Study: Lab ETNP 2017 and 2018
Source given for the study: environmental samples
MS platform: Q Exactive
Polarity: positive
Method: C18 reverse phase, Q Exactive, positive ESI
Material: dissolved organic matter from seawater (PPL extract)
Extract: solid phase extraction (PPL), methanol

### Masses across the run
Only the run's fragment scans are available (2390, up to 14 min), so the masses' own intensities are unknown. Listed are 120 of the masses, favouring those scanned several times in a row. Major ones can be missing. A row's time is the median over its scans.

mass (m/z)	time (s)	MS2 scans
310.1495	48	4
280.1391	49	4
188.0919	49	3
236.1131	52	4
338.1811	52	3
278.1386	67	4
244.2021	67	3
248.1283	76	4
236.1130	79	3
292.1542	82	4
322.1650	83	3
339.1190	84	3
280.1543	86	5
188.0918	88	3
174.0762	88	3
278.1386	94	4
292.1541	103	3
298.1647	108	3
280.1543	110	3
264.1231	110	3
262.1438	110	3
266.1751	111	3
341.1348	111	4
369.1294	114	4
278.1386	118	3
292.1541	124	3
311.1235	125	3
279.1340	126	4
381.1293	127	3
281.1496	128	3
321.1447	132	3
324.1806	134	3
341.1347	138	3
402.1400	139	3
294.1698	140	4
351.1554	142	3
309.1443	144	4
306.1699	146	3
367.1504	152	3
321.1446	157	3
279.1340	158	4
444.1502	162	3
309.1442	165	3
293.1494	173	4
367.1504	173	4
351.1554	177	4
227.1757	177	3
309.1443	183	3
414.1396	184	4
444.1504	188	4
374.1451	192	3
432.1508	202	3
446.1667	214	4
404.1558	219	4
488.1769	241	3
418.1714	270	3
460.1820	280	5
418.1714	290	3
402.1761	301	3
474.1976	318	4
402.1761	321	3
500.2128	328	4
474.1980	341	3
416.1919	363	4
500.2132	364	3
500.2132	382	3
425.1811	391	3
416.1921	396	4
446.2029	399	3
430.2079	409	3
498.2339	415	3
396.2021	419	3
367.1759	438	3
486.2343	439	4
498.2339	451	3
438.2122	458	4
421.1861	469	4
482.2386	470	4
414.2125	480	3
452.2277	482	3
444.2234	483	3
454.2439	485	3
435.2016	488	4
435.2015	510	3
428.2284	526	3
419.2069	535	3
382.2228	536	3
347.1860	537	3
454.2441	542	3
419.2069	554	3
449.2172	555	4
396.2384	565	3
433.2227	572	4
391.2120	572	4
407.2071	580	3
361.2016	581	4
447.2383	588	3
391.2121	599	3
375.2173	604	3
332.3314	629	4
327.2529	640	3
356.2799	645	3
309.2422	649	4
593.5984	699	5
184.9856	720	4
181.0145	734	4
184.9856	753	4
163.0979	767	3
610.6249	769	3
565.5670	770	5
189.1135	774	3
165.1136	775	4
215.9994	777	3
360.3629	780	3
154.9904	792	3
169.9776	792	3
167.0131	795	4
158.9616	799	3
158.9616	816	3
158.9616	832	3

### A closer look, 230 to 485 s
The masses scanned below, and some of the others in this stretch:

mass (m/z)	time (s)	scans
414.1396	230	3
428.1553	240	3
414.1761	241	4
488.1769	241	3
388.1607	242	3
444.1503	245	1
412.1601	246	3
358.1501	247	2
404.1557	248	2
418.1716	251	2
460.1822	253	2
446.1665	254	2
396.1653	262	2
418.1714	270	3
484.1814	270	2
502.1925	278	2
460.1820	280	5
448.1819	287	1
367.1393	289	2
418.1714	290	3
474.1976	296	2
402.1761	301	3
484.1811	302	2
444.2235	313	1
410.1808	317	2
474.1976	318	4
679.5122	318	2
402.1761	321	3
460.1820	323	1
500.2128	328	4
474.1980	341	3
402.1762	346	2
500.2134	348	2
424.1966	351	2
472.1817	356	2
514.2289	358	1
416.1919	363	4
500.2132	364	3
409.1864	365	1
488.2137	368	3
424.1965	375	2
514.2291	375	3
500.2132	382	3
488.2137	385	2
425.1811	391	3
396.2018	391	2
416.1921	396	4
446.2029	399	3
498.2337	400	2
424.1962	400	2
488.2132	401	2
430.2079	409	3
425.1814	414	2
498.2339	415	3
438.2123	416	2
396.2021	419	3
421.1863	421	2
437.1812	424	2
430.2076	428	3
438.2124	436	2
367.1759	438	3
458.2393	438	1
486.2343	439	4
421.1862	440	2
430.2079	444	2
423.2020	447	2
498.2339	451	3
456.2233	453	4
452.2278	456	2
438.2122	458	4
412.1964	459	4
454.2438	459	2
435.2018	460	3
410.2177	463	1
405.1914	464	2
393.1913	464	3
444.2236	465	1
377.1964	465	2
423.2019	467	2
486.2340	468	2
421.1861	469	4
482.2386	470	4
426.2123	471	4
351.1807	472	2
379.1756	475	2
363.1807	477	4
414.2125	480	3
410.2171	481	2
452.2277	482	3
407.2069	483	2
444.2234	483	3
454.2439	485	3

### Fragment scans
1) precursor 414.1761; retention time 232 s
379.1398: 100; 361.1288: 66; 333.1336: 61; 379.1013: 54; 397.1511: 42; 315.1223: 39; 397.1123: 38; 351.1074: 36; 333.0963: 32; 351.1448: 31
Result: C19H28NO9+; most likely C19H24O9 as [M+NH4]+. No structure assigned. (p = 0.97).
Peak assignments: 315.1223 = C18H19O5+; 333.0963 = C17H17O7+; 333.1336 = C18H21O6+; 351.1074 = C17H19O8+; 351.1448 = C18H23O7+ (loss of CH5NO2); 361.1288 = C19H21O7+ (loss of 2 H2O + NH3); 379.1398 = C19H23O8+ (loss of H2O + NH3); 397.1511 = C19H25O9+ (loss of NH3)

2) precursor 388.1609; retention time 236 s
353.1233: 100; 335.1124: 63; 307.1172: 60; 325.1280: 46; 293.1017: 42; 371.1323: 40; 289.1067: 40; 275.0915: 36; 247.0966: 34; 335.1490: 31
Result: C17H26NO9+; most likely C17H22O9 as [M+NH4]+. No structure assigned. (p = 0.97).
Peak assignments: 247.0966 = C14H15O4+; 275.0915 = C15H15O5+; 289.1067 = C16H17O5+; 293.1017 = C15H17O6+; 307.1172 = C16H19O6+; 325.1280 = C16H21O7+ (loss of CH5NO2); 335.1124 = C17H19O7+ (loss of 2 H2O + NH3); 353.1233 = C17H21O8+ (loss of H2O + NH3); 371.1323 = C17H23O9+ (loss of NH3)

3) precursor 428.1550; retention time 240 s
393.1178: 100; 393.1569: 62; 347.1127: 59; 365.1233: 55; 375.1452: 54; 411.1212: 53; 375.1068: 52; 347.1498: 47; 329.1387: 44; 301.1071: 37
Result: C19H26NO10+; most likely C19H22O10 as [M+NH4]+. No structure assigned. (p = 0.97).
Peak assignments: 301.1071 = C17H17O5+; 347.1127 = C18H19O7+; 365.1233 = C18H21O8+ (loss of CH5NO2); 375.1068 = C19H19O8+ (loss of 2 H2O + NH3); 393.1178 = C19H21O9+ (loss of H2O + NH3)

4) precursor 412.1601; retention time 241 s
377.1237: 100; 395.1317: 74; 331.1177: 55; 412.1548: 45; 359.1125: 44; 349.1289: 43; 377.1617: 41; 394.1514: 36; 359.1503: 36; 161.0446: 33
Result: Composition C19H26NO9+; not identified further. (p = 0.99).
Peak assignments: 161.0446 = C6H9O5+; 331.1177 = C18H19O6+; 349.1289 = C18H21O7+ (loss of CH5NO2); 359.1125 = C19H19O7+ (loss of 2 H2O + NH3); 377.1237 = C19H21O8+ (loss of H2O + NH3); 394.1514 = C19H24NO8+ (loss of H2O)

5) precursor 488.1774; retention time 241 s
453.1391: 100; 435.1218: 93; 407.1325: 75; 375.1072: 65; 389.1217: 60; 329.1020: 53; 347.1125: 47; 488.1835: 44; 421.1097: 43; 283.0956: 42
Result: Composition C21H30NO12+; not identified further. (p = 0.95).
Peak assignments: 329.1020 = C18H17O6+; 347.1125 = C18H19O7+; 375.1072 = C19H19O8+; 389.1217 = C20H21O8+; 407.1325 = C20H23O9+; 453.1391 = C21H25O11+ (loss of H2O + NH3)

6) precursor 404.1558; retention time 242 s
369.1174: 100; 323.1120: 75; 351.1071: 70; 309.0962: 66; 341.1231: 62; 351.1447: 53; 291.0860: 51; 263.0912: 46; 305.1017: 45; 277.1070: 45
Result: C17H26NO10+; most likely C17H22O10 as [M+NH4]+. No structure assigned. (p = 0.93).
Peak assignments: 263.0912 = C14H15O5+; 277.1070 = C15H17O5+; 291.0860 = C15H15O6+; 305.1017 = C16H17O6+; 309.0962 = C15H17O7+; 323.1120 = C16H19O7+; 341.1231 = C16H21O8+ (loss of CH5NO2); 351.1071 = C17H19O8+ (loss of 2 H2O + NH3); 369.1174 = C17H21O9+ (loss of H2O + NH3)

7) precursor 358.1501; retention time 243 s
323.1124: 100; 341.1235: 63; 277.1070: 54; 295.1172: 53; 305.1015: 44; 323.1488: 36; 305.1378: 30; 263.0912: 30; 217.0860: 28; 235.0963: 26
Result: Composition C16H24NO8+; not identified further. (p = 1.00).
Peak assignments: 217.0860 = C13H13O3+; 235.0963 = C13H15O4+; 263.0912 = C14H15O5+; 277.1070 = C15H17O5+; 295.1172 = C15H19O6+ (loss of CH5NO2); 305.1015 = C16H17O6+ (loss of 2 H2O + NH3); 323.1124 = C16H19O7+ (loss of H2O + NH3); 341.1235 = C16H21O8+ (loss of NH3)

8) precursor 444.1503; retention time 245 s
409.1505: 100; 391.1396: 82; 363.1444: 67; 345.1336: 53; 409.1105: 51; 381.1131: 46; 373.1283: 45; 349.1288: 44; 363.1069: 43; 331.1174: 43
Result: C19H26NO11+; most likely C19H22O11 as [M+NH4]+. No structure assigned.

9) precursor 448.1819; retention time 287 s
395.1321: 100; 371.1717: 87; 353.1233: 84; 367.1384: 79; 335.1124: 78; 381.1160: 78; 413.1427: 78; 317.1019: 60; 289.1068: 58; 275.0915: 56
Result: Likely metal adduct ion. (p = 0.59)

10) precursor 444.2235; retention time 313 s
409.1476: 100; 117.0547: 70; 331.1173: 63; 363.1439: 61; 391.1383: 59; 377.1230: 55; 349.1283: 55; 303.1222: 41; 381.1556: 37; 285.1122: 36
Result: C21H34NO9+; most likely C21H30O9 as [M+NH4]+. No structure assigned. Much of the strong signal is not assigned to this ion.

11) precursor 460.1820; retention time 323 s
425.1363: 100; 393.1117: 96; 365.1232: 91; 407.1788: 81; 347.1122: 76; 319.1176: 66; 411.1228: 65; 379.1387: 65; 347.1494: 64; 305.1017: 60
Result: Composition C20H30NO11+; not identified further. (p = 0.99).
Peak assignments: 319.1176 = C17H19O6+; 347.1122 = C18H19O7+; 347.1494 = C19H23O6+; 365.1232 = C18H21O8+; 379.1387 = C19H23O8+; 407.1788 = C17H29NO10+•

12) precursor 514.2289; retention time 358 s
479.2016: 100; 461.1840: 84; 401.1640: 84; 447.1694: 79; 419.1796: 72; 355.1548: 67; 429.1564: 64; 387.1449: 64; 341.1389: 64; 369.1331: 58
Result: Ion formula probably C24H36NO11+.

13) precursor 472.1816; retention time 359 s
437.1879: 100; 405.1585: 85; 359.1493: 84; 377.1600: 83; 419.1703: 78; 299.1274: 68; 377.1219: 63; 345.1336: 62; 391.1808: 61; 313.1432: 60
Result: C21H30NO11+; most likely C21H26O11 as [M+NH4]+. No structure assigned. (p = 0.75).
Peak assignments: 299.1274 = C18H19O4+; 313.1432 = C19H21O4+; 345.1336 = C19H21O6+; 359.1493 = C20H23O6+; 377.1219 = C19H21O8+; 377.1600 = C20H25O7+ (loss of CH5NO4)

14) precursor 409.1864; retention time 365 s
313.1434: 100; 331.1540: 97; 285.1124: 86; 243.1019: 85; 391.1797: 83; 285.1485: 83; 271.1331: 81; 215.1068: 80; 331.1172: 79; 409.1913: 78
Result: C21H29O8+; most likely C21H28O8 as [M+H]+. No structure assigned. A better scan would help confirm this. (p = 0.91).
Peak assignments: 215.1068 = C14H15O2+; 243.1019 = C15H15O3+; 271.1331 = C17H19O3+; 285.1485 = C18H21O3+; 313.1434 = C19H21O4+; 331.1172 = C18H19O6+; 331.1540 = C19H23O5+ (loss of C2H6O3)

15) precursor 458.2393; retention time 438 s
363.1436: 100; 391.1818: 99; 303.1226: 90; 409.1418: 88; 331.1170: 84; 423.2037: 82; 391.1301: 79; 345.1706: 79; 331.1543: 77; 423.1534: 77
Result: Composition C22H36NO9+; not identified further.

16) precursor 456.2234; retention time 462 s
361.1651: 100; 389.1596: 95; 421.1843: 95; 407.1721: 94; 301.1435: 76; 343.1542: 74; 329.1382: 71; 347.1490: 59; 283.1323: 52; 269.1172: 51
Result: C22H34NO9+; most likely C22H30O9 as [M+NH4]+. No structure assigned. (p = 0.97).
Peak assignments: 329.1382 = C19H21O5+; 343.1542 = C20H23O5+; 347.1490 = C19H23O6+; 361.1651 = C20H25O6+; 389.1596 = C21H25O7+; 407.1721 = C21H27O8+; 421.1843 = C22H29O8+ (loss of H2O + NH3)

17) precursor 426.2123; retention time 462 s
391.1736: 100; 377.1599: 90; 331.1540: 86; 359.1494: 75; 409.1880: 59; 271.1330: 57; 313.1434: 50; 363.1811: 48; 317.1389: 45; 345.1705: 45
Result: C21H32NO8+; most likely C21H28O8 as [M+NH4]+. No structure assigned. (p = 0.96).
Peak assignments: 313.1434 = C19H21O4+; 317.1389 = C18H21O5+; 331.1540 = C19H23O5+; 345.1705 = C20H25O5+; 359.1494 = C20H23O6+; 363.1811 = C20H27O6+ (loss of CH5NO2); 377.1599 = C20H25O7+; 391.1736 = C21H27O7+ (loss of H2O + NH3)

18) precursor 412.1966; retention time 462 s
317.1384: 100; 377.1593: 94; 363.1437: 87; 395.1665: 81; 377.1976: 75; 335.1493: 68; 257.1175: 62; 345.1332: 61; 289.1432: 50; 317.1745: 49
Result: C20H30NO8+; most likely C20H26O8 as [M+NH4]+. No structure assigned. (p = 0.97).
Peak assignments: 289.1432 = C17H21O4+; 317.1384 = C18H21O5+; 317.1745 = C19H25O4+ (loss of CH5NO4); 335.1493 = C18H23O6+ (loss of C2H7NO2); 345.1332 = C19H21O6+; 363.1437 = C19H23O7+; 377.1593 = C20H25O7+ (loss of H2O + NH3)

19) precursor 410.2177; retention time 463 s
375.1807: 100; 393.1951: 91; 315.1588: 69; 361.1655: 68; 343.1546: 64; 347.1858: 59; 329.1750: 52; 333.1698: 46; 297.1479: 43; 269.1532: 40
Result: C21H32NO7+; most likely C21H28O7 as [M+NH4]+. No structure assigned. (p = 0.99).
Peak assignments: 269.1532 = C18H21O2+; 297.1479 = C19H21O3+; 315.1588 = C19H23O4+; 329.1750 = C20H25O4+; 333.1698 = C19H25O5+ (loss of C2H7NO2); 343.1546 = C20H23O5+; 347.1858 = C20H27O5+ (loss of CH5NO2); 361.1655 = C20H25O6+; 375.1807 = C21H27O6+ (loss of H2O + NH3)

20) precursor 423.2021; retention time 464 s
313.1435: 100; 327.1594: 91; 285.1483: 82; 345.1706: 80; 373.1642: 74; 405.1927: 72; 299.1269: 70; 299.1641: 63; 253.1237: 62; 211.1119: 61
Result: C22H31O8+; most likely C22H30O8 as [M+H]+. No structure assigned. (p = 0.90).
Peak assignments: 211.1119 = C15H15O+; 285.1483 = C18H21O3+; 299.1641 = C19H23O3+; 313.1435 = C19H21O4+; 327.1594 = C20H23O4+; 345.1706 = C20H25O5+ (loss of C2H6O3); 373.1642 = C21H25O6+; 405.1927 = C22H29O7+ (loss of H2O)

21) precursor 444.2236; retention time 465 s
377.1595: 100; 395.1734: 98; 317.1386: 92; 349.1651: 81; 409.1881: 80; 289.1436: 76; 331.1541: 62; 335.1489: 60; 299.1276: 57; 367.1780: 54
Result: C21H34NO9+; most likely C21H30O9 as [M+NH4]+. No structure assigned. (p = 0.95).
Peak assignments: 299.1276 = C18H19O4+; 317.1386 = C18H21O5+; 331.1541 = C19H23O5+; 335.1489 = C18H23O6+; 349.1651 = C19H25O6+; 377.1595 = C20H25O7+

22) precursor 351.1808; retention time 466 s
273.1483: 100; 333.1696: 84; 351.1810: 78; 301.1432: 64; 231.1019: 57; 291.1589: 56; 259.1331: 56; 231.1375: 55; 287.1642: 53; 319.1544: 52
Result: C19H27O6+; most likely C19H26O6 as [M+H]+. No structure assigned. (p = 0.86).
Peak assignments: 231.1019 = C14H15O3+; 231.1375 = C15H19O2+; 259.1331 = C16H19O3+ (loss of C3H8O3); 273.1483 = C17H21O3+ (loss of C2H6O3); 287.1642 = C18H23O3+ (loss of CH2O2 + H2O); 291.1589 = C17H23O4+ (loss of C2H4O2); 301.1432 = C18H21O4+; 319.1544 = C18H23O5+ (loss of CH4O); 333.1696 = C19H25O5+ (loss of H2O); 351.1810 = precursor

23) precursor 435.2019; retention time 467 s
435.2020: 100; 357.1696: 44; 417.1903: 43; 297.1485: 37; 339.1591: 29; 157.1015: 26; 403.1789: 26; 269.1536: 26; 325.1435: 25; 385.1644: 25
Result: C23H31O8+; most likely C23H30O8 as [M+H]+. No structure assigned. (p = 0.94).
Peak assignments: 157.1015 = C12H13+; 269.1536 = C18H21O2+; 297.1485 = C19H21O3+; 325.1435 = C20H21O4+; 339.1591 = C21H23O4+; 357.1696 = C21H25O5+ (loss of C2H6O3); 385.1644 = C22H25O6+; 417.1903 = C23H29O7+ (loss of H2O); 435.2020 = precursor

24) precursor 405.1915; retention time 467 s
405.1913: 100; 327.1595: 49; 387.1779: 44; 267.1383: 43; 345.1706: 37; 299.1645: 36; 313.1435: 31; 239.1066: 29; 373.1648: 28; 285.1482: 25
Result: Composition C22H29O7+; not identified further. (p = 1.00).
Peak assignments: 239.1066 = C16H15O2+; 267.1383 = C18H19O2+; 285.1482 = C18H21O3+; 299.1645 = C19H23O3+; 313.1435 = C19H21O4+ (loss of C3H8O3); 327.1595 = C20H23O4+ (loss of C2H6O3); 345.1706 = C20H25O5+ (loss of C2H4O2); 373.1648 = C21H25O6+ (loss of CH4O); 405.1913 = precursor

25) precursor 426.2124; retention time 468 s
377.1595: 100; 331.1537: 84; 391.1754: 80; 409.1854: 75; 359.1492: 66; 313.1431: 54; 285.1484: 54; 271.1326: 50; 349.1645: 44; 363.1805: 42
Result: C21H32NO8+; most likely C21H28O8 as [M+NH4]+. No structure assigned. (p = 0.96).
Peak assignments: 285.1484 = C18H21O3+; 313.1431 = C19H21O4+; 331.1537 = C19H23O5+; 349.1645 = C19H25O6+ (loss of C2H7NO2); 359.1492 = C20H23O6+; 363.1805 = C20H27O6+ (loss of CH5NO2); 377.1595 = C20H25O7+; 391.1754 = C21H27O7+ (loss of H2O + NH3); 409.1854 = C21H29O8+ (loss of NH3)

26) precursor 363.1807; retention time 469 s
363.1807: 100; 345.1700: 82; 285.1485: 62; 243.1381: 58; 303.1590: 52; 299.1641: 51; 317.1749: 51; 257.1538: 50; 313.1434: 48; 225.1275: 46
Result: Composition C20H27O6+; not identified further. (p = 1.00).
Peak assignments: 225.1275 = C16H17O+; 243.1381 = C16H19O2+; 257.1538 = C17H21O2+; 285.1485 = C18H21O3+ (loss of C2H6O3); 299.1641 = C19H23O3+ (loss of CH2O2 + H2O); 303.1590 = C18H23O4+ (loss of C2H4O2); 313.1434 = C19H21O4+; 317.1749 = C19H25O4+ (loss of CH2O2); 345.1700 = C20H25O5+ (loss of H2O); 363.1807 = precursor

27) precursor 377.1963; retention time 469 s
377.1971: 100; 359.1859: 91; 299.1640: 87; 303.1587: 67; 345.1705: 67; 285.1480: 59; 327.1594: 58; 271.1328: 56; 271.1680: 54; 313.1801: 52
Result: Composition C21H29O6+; not identified further. (p = 0.99).
Peak assignments: 271.1328 = C17H19O3+; 285.1480 = C18H21O3+ (loss of C3H8O3); 299.1640 = C19H23O3+ (loss of C2H6O3); 303.1587 = C18H23O4+ (loss of C3H6O2); 313.1801 = C20H25O3+ (loss of CH2O2 + H2O); 327.1594 = C20H23O4+; 345.1705 = C20H25O5+ (loss of CH4O); 359.1859 = C21H27O5+ (loss of H2O); 377.1971 = precursor

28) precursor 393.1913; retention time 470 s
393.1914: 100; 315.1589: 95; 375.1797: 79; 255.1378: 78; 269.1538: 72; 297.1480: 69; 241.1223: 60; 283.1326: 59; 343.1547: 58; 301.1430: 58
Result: C21H29O7+; most likely C21H28O7 as [M+H]+. No structure assigned. (p = 0.89).
Peak assignments: 241.1223 = C16H17O2+; 255.1378 = C17H19O2+; 269.1538 = C18H21O2+; 283.1326 = C18H19O3+; 297.1480 = C19H21O3+; 301.1430 = C18H21O4+ (loss of C3H8O3); 315.1589 = C19H23O4+ (loss of C2H6O3); 343.1547 = C20H23O5+; 375.1797 = C21H27O6+ (loss of H2O); 393.1914 = precursor

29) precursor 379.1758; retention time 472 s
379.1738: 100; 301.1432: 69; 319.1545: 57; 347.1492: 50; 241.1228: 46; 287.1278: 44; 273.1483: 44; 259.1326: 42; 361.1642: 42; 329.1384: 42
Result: Composition C20H27O7+; not identified further. (p = 1.00).
Peak assignments: 241.1228 = C16H17O2+; 259.1326 = C16H19O3+; 273.1483 = C17H21O3+; 287.1278 = C17H19O4+ (loss of C3H8O3); 301.1432 = C18H21O4+ (loss of C2H6O3); 319.1545 = C18H23O5+ (loss of C2H4O2); 329.1384 = C19H21O5+; 347.1492 = C19H23O6+ (loss of CH4O); 361.1642 = C20H25O6+ (loss of H2O); 379.1738 = precursor

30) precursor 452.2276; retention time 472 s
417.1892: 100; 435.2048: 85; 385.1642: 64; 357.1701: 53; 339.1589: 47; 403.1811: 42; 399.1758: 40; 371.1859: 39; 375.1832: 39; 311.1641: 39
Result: C23H34NO8+; most likely C23H30O8 as [M+NH4]+. No structure assigned. (p = 0.96).
Peak assignments: 311.1641 = C20H23O3+; 339.1589 = C21H23O4+; 357.1701 = C21H25O5+; 371.1859 = C22H27O5+; 385.1642 = C22H25O6+; 417.1892 = C23H29O7+ (loss of H2O + NH3)

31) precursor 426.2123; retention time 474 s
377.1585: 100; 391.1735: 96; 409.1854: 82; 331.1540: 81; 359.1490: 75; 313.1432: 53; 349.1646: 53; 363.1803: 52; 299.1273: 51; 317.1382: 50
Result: C21H32NO8+; most likely C21H28O8 as [M+NH4]+. No structure assigned. (p = 0.95).
Peak assignments: 299.1273 = C18H19O4+; 313.1432 = C19H21O4+; 317.1382 = C18H21O5+; 331.1540 = C19H23O5+; 349.1646 = C19H25O6+ (loss of C2H7NO2); 359.1490 = C20H23O6+; 363.1803 = C20H27O6+ (loss of CH5NO2); 377.1585 = C20H25O7+; 391.1735 = C21H27O7+ (loss of H2O + NH3); 409.1854 = C21H29O8+ (loss of NH3)

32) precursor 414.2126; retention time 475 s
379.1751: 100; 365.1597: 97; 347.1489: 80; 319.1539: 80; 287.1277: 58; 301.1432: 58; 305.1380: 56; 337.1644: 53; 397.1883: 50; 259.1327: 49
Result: C20H32NO8+; most likely C20H28O8 as [M+NH4]+. No structure assigned. (p = 0.96).
Peak assignments: 287.1277 = C17H19O4+; 301.1432 = C18H21O4+; 305.1380 = C17H21O5+; 319.1539 = C18H23O5+; 337.1644 = C18H25O6+ (loss of C2H7NO2); 347.1489 = C19H23O6+; 365.1597 = C19H25O7+; 379.1751 = C20H27O7+ (loss of H2O + NH3)

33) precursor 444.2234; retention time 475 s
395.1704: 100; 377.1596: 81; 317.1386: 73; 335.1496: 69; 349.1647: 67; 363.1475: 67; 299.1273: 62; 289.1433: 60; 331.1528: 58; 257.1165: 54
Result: Composition C21H34NO9+; not identified further. Another ion of the same compound would help confirm this. (p = 0.91).
Peak assignments: 299.1273 = C18H19O4+; 317.1386 = C18H21O5+; 331.1528 = C19H23O5+; 335.1496 = C18H23O6+; 349.1647 = C19H25O6+; 377.1596 = C20H25O7+; 395.1704 = C20H27O8+

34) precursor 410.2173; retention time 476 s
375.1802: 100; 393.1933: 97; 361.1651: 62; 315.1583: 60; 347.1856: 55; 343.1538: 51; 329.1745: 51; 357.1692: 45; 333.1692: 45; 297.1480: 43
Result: C21H32NO7+; most likely C21H28O7 as [M+NH4]+. No structure assigned. (p = 0.98).
Peak assignments: 297.1480 = C19H21O3+; 315.1583 = C19H23O4+; 329.1745 = C20H25O4+; 333.1692 = C19H25O5+ (loss of C2H7NO2); 343.1538 = C20H23O5+; 347.1856 = C20H27O5+ (loss of CH5NO2); 357.1692 = C21H25O5+ (loss of 2 H2O + NH3); 361.1651 = C20H25O6+; 375.1802 = C21H27O6+ (loss of H2O + NH3)

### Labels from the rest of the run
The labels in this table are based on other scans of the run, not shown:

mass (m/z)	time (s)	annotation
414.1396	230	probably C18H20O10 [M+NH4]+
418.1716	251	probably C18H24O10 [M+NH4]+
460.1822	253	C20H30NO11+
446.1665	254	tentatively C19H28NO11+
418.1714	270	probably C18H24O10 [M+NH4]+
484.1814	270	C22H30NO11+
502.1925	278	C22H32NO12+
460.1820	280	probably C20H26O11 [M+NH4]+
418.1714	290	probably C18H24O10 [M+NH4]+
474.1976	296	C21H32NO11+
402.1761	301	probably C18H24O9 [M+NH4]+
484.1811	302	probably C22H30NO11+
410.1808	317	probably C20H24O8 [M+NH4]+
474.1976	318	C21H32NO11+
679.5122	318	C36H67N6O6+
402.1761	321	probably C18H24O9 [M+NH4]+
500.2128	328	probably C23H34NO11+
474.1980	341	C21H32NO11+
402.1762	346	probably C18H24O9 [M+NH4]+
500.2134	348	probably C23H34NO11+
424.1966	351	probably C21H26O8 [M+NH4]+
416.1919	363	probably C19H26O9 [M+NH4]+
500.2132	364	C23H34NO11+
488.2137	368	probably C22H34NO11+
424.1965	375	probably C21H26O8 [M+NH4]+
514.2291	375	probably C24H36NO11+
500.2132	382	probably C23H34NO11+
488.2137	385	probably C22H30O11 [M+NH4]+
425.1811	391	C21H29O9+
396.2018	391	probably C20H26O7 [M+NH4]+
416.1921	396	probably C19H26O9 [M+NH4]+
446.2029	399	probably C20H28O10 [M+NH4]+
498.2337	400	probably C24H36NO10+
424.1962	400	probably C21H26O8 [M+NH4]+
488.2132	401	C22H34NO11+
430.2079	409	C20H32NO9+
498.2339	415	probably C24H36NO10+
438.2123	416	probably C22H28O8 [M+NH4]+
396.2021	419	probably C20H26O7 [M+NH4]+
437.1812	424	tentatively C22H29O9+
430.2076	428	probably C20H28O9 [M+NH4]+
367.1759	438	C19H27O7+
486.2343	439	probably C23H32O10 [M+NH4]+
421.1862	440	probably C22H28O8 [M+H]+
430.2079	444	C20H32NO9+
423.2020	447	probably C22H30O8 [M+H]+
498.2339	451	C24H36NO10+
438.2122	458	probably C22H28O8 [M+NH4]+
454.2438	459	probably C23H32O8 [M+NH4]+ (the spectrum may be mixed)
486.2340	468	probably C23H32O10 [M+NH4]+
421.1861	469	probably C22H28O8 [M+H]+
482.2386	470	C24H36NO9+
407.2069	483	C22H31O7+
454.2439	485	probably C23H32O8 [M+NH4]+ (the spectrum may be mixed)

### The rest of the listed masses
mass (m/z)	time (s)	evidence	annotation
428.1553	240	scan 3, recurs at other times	probably C19H22O10 [M+NH4]+ (perhaps background, or a peak's tail)
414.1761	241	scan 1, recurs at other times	probably C19H24O9 [M+NH4]+ (perhaps background, or a peak's tail)
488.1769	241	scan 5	C21H30NO12+
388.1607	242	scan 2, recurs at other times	probably C17H22O9 [M+NH4]+ (perhaps background, or a peak's tail)
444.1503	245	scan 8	probably C19H22O11 [M+NH4]+
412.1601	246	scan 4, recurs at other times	C19H26NO9+ (perhaps background, or a peak's tail)
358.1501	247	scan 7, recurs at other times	C16H24NO8+ (perhaps background, or a peak's tail)
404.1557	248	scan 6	probably C17H22O10 [M+NH4]+
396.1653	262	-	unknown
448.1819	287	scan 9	probably a metal adduct ion
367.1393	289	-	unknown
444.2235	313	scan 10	probably C21H30O9 [M+NH4]+ (the spectrum may be mixed)
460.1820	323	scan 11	C20H30NO11+
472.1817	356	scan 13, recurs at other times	probably C21H26O11 [M+NH4]+ (perhaps background, or a peak's tail)
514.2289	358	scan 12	tentatively C24H36NO11+
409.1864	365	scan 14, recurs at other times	probably C21H28O8 [M+H]+ (perhaps background, or a peak's tail)
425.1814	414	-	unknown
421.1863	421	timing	probably [M+H]+ of the molecule that gives 438.2123 (C22H28O8)
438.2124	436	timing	probably [M+NH4]+ of the molecule that gives 421.1862 (C22H28O8)
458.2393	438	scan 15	probably C22H36NO9+
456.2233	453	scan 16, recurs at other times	probably C22H30O9 [M+NH4]+ (perhaps background, or a peak's tail)
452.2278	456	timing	probably [M+NH4]+ of the molecule that gives 435.2018 (C23H30O8)
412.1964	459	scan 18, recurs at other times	probably C20H26O8 [M+NH4]+ (perhaps background, or a peak's tail)
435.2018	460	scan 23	probably C23H30O8 [M+H]+
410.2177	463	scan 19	probably C21H28O7 [M+NH4]+
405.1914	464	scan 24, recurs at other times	C22H29O7+ (perhaps background, or a peak's tail)
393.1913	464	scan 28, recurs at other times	probably C21H28O7 [M+H]+ (perhaps background, or a peak's tail)
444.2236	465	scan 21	probably C21H30O9 [M+NH4]+
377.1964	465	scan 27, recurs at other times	C21H29O6+ (perhaps background, or a peak's tail)
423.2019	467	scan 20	probably C22H30O8 [M+H]+
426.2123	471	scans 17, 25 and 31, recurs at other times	probably C21H28O8 [M+NH4]+ (perhaps background, or a peak's tail)
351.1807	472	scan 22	probably C19H26O6 [M+H]+
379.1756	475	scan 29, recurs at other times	C20H27O7+ (perhaps background, or a peak's tail)
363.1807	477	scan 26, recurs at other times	C20H27O6+ (perhaps background, or a peak's tail)
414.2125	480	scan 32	probably C20H28O8 [M+NH4]+
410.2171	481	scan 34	probably C21H28O7 [M+NH4]+
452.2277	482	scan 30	probably C23H30O8 [M+NH4]+
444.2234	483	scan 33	probably C21H34NO9+

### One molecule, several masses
- At 416 s, 2 masses probably come from one molecule, C22H28O8: 438.2123 [M+NH4]+ and 421.1863 [M+H]+.
- At 440 s, 2 masses probably come from one molecule, C22H28O8: 421.1862 [M+H]+ and 438.2124 [M+NH4]+.
- At 460 s, 2 masses probably come from one molecule, C23H30O8: 435.2018 [M+H]+ and 452.2278 [M+NH4]+.